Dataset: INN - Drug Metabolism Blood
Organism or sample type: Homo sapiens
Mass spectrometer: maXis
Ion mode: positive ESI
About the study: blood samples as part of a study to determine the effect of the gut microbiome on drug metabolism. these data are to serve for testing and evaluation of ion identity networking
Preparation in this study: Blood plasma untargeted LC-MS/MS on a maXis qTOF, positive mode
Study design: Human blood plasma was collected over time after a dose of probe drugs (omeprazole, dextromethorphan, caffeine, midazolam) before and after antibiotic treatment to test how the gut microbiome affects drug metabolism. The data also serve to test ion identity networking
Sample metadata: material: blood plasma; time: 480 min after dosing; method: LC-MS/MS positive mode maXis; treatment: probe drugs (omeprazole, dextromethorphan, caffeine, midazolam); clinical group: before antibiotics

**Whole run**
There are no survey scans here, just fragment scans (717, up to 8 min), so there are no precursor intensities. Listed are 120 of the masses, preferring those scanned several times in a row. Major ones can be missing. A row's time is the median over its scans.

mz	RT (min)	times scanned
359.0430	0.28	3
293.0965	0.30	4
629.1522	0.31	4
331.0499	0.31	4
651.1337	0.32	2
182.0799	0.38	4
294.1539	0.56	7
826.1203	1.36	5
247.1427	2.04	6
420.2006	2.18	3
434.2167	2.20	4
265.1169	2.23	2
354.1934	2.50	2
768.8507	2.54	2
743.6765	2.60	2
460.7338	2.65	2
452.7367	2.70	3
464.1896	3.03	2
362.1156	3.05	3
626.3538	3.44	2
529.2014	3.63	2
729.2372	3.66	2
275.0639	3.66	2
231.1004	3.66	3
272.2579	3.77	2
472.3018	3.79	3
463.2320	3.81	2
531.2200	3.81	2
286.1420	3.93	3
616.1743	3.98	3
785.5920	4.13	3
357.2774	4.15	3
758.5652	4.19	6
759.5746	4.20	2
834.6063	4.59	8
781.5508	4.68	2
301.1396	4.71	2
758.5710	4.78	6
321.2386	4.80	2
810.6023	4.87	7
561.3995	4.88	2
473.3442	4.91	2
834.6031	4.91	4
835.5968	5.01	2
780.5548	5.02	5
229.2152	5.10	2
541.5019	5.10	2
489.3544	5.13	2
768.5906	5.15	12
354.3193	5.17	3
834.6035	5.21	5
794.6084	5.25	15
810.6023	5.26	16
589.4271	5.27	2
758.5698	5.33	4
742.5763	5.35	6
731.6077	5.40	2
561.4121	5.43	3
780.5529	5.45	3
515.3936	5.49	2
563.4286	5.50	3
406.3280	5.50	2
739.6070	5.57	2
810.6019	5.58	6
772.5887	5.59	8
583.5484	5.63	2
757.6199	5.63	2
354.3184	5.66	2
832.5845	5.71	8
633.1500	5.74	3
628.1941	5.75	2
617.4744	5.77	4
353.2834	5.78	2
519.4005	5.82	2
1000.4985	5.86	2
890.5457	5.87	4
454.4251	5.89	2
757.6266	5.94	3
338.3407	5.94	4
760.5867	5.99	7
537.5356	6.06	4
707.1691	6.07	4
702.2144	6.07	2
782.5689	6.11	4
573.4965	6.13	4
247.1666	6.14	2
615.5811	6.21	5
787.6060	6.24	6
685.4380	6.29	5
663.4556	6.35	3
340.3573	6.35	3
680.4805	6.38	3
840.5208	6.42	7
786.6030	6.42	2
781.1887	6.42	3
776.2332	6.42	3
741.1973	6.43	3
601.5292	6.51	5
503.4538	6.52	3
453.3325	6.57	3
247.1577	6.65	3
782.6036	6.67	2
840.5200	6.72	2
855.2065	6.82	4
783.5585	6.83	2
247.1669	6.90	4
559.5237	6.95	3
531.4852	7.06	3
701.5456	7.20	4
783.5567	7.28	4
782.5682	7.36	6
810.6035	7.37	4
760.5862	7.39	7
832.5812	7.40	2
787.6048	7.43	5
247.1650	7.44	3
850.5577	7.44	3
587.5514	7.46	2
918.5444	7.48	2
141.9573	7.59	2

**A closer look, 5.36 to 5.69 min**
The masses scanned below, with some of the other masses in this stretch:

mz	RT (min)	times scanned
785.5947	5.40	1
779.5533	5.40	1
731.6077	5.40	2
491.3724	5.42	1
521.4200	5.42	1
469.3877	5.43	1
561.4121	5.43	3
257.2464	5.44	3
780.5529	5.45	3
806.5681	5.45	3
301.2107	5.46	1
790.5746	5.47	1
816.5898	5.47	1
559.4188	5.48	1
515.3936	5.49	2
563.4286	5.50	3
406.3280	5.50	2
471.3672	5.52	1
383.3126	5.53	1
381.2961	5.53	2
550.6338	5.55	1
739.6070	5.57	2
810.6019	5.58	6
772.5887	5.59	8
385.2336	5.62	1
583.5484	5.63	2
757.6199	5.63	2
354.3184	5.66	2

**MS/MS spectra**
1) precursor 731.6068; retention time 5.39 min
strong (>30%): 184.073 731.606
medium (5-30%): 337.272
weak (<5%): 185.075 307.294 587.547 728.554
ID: sphingomyelin; SM 36:1;O2; C41H83N2O6P; [M+H]+.
Peak formulas, by exact mass:
  731.606 = precursor
  184.073 = C5H15NO4P+

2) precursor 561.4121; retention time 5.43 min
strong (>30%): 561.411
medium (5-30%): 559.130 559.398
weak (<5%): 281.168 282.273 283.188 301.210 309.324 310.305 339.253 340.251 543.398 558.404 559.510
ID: Ion formula probably C32H58NaO6+. A better scan would help confirm this.

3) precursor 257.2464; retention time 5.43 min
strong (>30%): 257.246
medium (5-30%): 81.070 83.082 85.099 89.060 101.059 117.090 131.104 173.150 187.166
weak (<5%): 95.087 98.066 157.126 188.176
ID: Ion C16H33O2+, likely [M+H]+ of C16H32O2; structure open.
Peak formulas, by exact mass:
  257.246 = precursor
  117.090 = C6H13O2+
  101.059 = C5H9O2+
  95.087 = C7H11+
  85.099 = C6H13+
  81.070 = C6H9+
Structure candidates for C16H32O2 [M+H]+, most likely first:
  Methyl pentadecanoate, CCCCCCCCCCCCCCC(=O)OC (8%)
  Palmitic acid, CCCCCCCCCCCCCCCC(=O)O (6%)
  Ethyl myristate, CCCCCCCCCCCCCC(=O)OCC (3%)
  something else (83%)

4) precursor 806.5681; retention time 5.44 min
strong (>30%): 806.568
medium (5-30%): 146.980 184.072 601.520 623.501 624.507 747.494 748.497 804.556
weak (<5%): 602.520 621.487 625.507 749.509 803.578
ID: Ion formula probably C44H82NNaO8P+. Likely class: Glycerophospholipids.
Peak formulas, by exact mass:
  806.568 = precursor
  749.509 = C41H75NaO8P+ (C3H7N lost)
  747.494 = C41H73NaO8P+ (C3H9N lost)

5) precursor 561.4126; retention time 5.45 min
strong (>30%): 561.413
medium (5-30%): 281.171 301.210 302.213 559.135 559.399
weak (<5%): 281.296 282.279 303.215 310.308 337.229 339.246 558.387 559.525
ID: Ion formula probably C32H58NaO6+. A better scan would help confirm this.

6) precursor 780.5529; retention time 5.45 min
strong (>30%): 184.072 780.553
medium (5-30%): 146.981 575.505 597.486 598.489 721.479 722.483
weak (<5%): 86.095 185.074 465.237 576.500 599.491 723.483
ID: Ion formula probably C42H80NNaO8P+. Likely class: Glycerophospholipids.
Peak formulas, by exact mass:
  780.553 = precursor
  721.479 = C39H71NaO8P+ (C3H9N lost)
  146.981 = C2H5NaO4P+
  86.095 = C5H12N+

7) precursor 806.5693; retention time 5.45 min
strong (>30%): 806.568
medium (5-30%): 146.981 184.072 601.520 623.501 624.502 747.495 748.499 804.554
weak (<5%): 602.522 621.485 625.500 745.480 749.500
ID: Ion formula probably C44H82NNaO8P+. Likely class: Glycerophospholipids.
Peak formulas, by exact mass:
  806.568 = precursor
  747.495 = C41H73NaO8P+ (C3H9N lost)
  146.981 = C2H5NaO4P+

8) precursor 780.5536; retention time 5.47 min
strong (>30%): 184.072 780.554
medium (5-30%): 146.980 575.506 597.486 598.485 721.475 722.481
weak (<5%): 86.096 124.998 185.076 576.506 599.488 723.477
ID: Ion formula probably C42H80NNaO8P+. Likely class: Glycerophospholipids.
Peak formulas, by exact mass:
  780.554 = precursor
  721.475 = C39H71NaO8P+ (C3H9N lost)

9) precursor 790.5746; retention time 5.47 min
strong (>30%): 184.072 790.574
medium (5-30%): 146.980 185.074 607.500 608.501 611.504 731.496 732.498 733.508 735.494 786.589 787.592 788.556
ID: Ion formula probably C44H82NNaO7P+. Likely class: Glycerophospholipids.
Peak formulas, by exact mass:
  790.574 = precursor
  733.508 = C41H75NaO7P+ (C3H7N lost)
  731.496 = C41H73NaO7P+ (C3H9N lost)

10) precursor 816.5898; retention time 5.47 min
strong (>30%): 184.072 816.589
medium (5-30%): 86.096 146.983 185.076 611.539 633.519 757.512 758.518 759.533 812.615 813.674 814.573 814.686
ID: Ion formula probably C48H83NO7P+. This ion alone may not settle the call.
Peak formulas, by exact mass:
  816.589 = precursor
  759.533 = C45H76O7P+ (C3H7N lost)
  758.518 = C44H73NO7P+ (C4H10 lost)
  757.512 = C45H74O7P+ (C3H9N lost)
  611.539 = C41H71O3+
  184.072 = C5H15NO4P+
  146.983 = C4H4O4P+
  86.096 = C5H12N+

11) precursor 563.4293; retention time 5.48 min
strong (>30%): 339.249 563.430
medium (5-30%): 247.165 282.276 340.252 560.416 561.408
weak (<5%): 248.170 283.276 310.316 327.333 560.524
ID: Ion C32H60NaO6+, likely [M+Na]+ of C32H60O6; structure open. A better scan would help confirm this.
Peak formulas, by exact mass:
  563.430 = precursor
  247.165 = C14H24NaO2+

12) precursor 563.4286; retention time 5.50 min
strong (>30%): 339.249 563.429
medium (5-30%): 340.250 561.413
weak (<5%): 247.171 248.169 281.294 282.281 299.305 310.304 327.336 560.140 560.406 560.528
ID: Ion C32H60NaO6+, likely [M+Na]+ of C32H60O6; structure open. A better scan would help confirm this.
Peak formulas, by exact mass:
  563.429 = precursor
  339.249 = C18H36NaO4+
  247.171 = C16H23O2+

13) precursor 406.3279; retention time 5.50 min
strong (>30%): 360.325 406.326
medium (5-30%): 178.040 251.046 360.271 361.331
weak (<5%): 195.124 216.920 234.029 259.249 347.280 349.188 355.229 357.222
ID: Mass differences fit CH2O2 to 360.325. Candidate ion formulas, none certain: C20H44N3O5+, score 0.30; C25H44NO3+, score 0.12. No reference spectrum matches.

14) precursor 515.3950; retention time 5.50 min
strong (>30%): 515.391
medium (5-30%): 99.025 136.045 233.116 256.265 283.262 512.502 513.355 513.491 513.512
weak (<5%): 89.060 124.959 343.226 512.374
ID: Small ions: 89.060 C4H9O2+. No formula scored well. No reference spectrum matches.

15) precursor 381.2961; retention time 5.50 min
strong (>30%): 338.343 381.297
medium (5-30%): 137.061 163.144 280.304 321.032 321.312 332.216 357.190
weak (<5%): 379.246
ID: Ion formula C21H42NaO4+; adduct and structure open. This ion alone may not settle the call.

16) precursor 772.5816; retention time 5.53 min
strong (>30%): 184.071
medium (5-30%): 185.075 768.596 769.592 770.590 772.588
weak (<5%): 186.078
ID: Ion formula probably C43H83NO8P+. A better scan would help confirm this.
Peak formulas, by exact mass:
  772.588 = precursor
  184.071 = C5H15NO4P+

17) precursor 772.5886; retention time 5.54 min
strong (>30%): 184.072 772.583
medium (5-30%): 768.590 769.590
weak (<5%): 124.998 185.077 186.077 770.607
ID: Ion formula C43H83NO8P+; adduct and structure open. Likely class: Glycerophospholipids.
Peak formulas, by exact mass:
  772.583 = precursor
  184.072 = C5H15NO4P+

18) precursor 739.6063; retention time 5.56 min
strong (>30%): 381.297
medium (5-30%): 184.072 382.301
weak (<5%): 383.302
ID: Ion formula C42H84NaO8+; adduct and structure open.

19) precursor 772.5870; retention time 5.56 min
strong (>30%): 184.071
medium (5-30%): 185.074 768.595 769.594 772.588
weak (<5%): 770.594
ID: Ion formula C43H83NO8P+; adduct and structure open. Likely class: Glycerophospholipids.
Peak formulas, by exact mass:
  772.588 = precursor
  184.071 = C5H15NO4P+

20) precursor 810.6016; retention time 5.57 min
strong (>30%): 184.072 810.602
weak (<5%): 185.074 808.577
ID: Fragments are those of a phosphatidylcholine. Mass fits PC 38:4, C46H84NO8P, as [M+H]+. Only the total of carbons and double bonds is known.
Peak formulas, by exact mass:
  810.602 = precursor
  184.072 = C5H15NO4P+

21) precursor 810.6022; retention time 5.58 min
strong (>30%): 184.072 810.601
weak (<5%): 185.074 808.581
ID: [M+H]+ of PC 38:4, C46H84NO8P (rule-based lipid annotation).
Peak formulas, by exact mass:
  810.601 = precursor
  184.072 = C5H15NO4P+

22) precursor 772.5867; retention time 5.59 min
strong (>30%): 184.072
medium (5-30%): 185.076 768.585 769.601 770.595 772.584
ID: Ion formula C43H83NO8P+; adduct and structure open. Likely class: Glycerophospholipids. A better scan would help confirm this.
Peak formulas, by exact mass:
  772.584 = precursor
  184.072 = C5H15NO4P+

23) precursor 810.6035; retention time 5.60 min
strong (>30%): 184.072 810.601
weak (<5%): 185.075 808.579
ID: phosphatidylcholine; PC 38:4; C46H84NO8P; [M+H]+. Sum composition; the individual chains are not resolved.
Peak formulas, by exact mass:
  810.601 = precursor
  184.072 = C5H15NO4P+

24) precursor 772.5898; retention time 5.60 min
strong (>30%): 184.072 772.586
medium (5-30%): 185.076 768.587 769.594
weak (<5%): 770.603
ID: Ion formula C43H83NO8P+; adduct and structure open. Likely class: Glycerophospholipids. A better scan would help confirm this.
Peak formulas, by exact mass:
  772.586 = precursor
  184.072 = C5H15NO4P+

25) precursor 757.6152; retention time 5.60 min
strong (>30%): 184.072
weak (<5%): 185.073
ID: Ion C43H86N2O6P+, likely [M+H]+ of C43H85N2O6P; structure open. Likely class: Sphingolipids. A better scan would help confirm this.
Peak formulas, by exact mass:
  184.072 = C5H15NO4P+

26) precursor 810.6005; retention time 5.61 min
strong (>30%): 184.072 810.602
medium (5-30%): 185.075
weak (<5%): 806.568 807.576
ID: Level 3: PC 38:4 | C46H84NO8P | [M+H]+.
Peak formulas, by exact mass:
  810.602 = precursor
  184.072 = C5H15NO4P+

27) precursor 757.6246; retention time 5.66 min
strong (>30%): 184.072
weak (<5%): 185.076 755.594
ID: Level 3: SM 38:2;O2 | C43H85N2O6P | [M+H]+.
Peak formulas, by exact mass:
  184.072 = C5H15NO4P+

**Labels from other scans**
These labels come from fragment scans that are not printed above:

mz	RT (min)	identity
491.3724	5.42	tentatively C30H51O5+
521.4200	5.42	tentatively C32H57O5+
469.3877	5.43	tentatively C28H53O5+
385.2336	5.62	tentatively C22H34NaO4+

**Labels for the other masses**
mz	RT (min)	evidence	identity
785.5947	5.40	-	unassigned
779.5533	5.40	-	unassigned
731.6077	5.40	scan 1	SM 36:1;O2, C41H83N2O6P [M+H]+
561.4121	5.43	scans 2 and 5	tentatively C32H58NaO6+
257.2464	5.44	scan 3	probably C16H32O2 [M+H]+
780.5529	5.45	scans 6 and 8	tentatively C42H80NNaO8P+
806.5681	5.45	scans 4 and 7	tentatively C44H82NNaO8P+
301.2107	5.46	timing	probably [M+2Na-H]+ of the molecule that gives 257.2464 (C16H32O2)
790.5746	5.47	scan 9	tentatively C44H82NNaO7P+
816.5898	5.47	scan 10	tentatively C48H83NO7P+
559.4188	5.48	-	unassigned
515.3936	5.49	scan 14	unassigned
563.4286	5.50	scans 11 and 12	probably C32H60O6 [M+Na]+
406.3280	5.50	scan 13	unassigned
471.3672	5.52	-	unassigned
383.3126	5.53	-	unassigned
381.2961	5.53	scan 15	probably C21H42NaO4+
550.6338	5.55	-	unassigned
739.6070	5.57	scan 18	C42H84NaO8+
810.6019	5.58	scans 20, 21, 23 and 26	PC 38:4, C46H84NO8P [M+H]+
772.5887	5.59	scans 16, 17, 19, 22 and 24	tentatively C43H83NO8P+
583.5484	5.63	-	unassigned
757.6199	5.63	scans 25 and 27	SM 38:2;O2, C43H85N2O6P [M+H]+
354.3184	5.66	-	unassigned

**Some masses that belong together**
- At 5.44 min, 2 masses probably come from one molecule, C16H32O2: 257.2464 [M+H]+ and 301.2107 [M+2Na-H]+.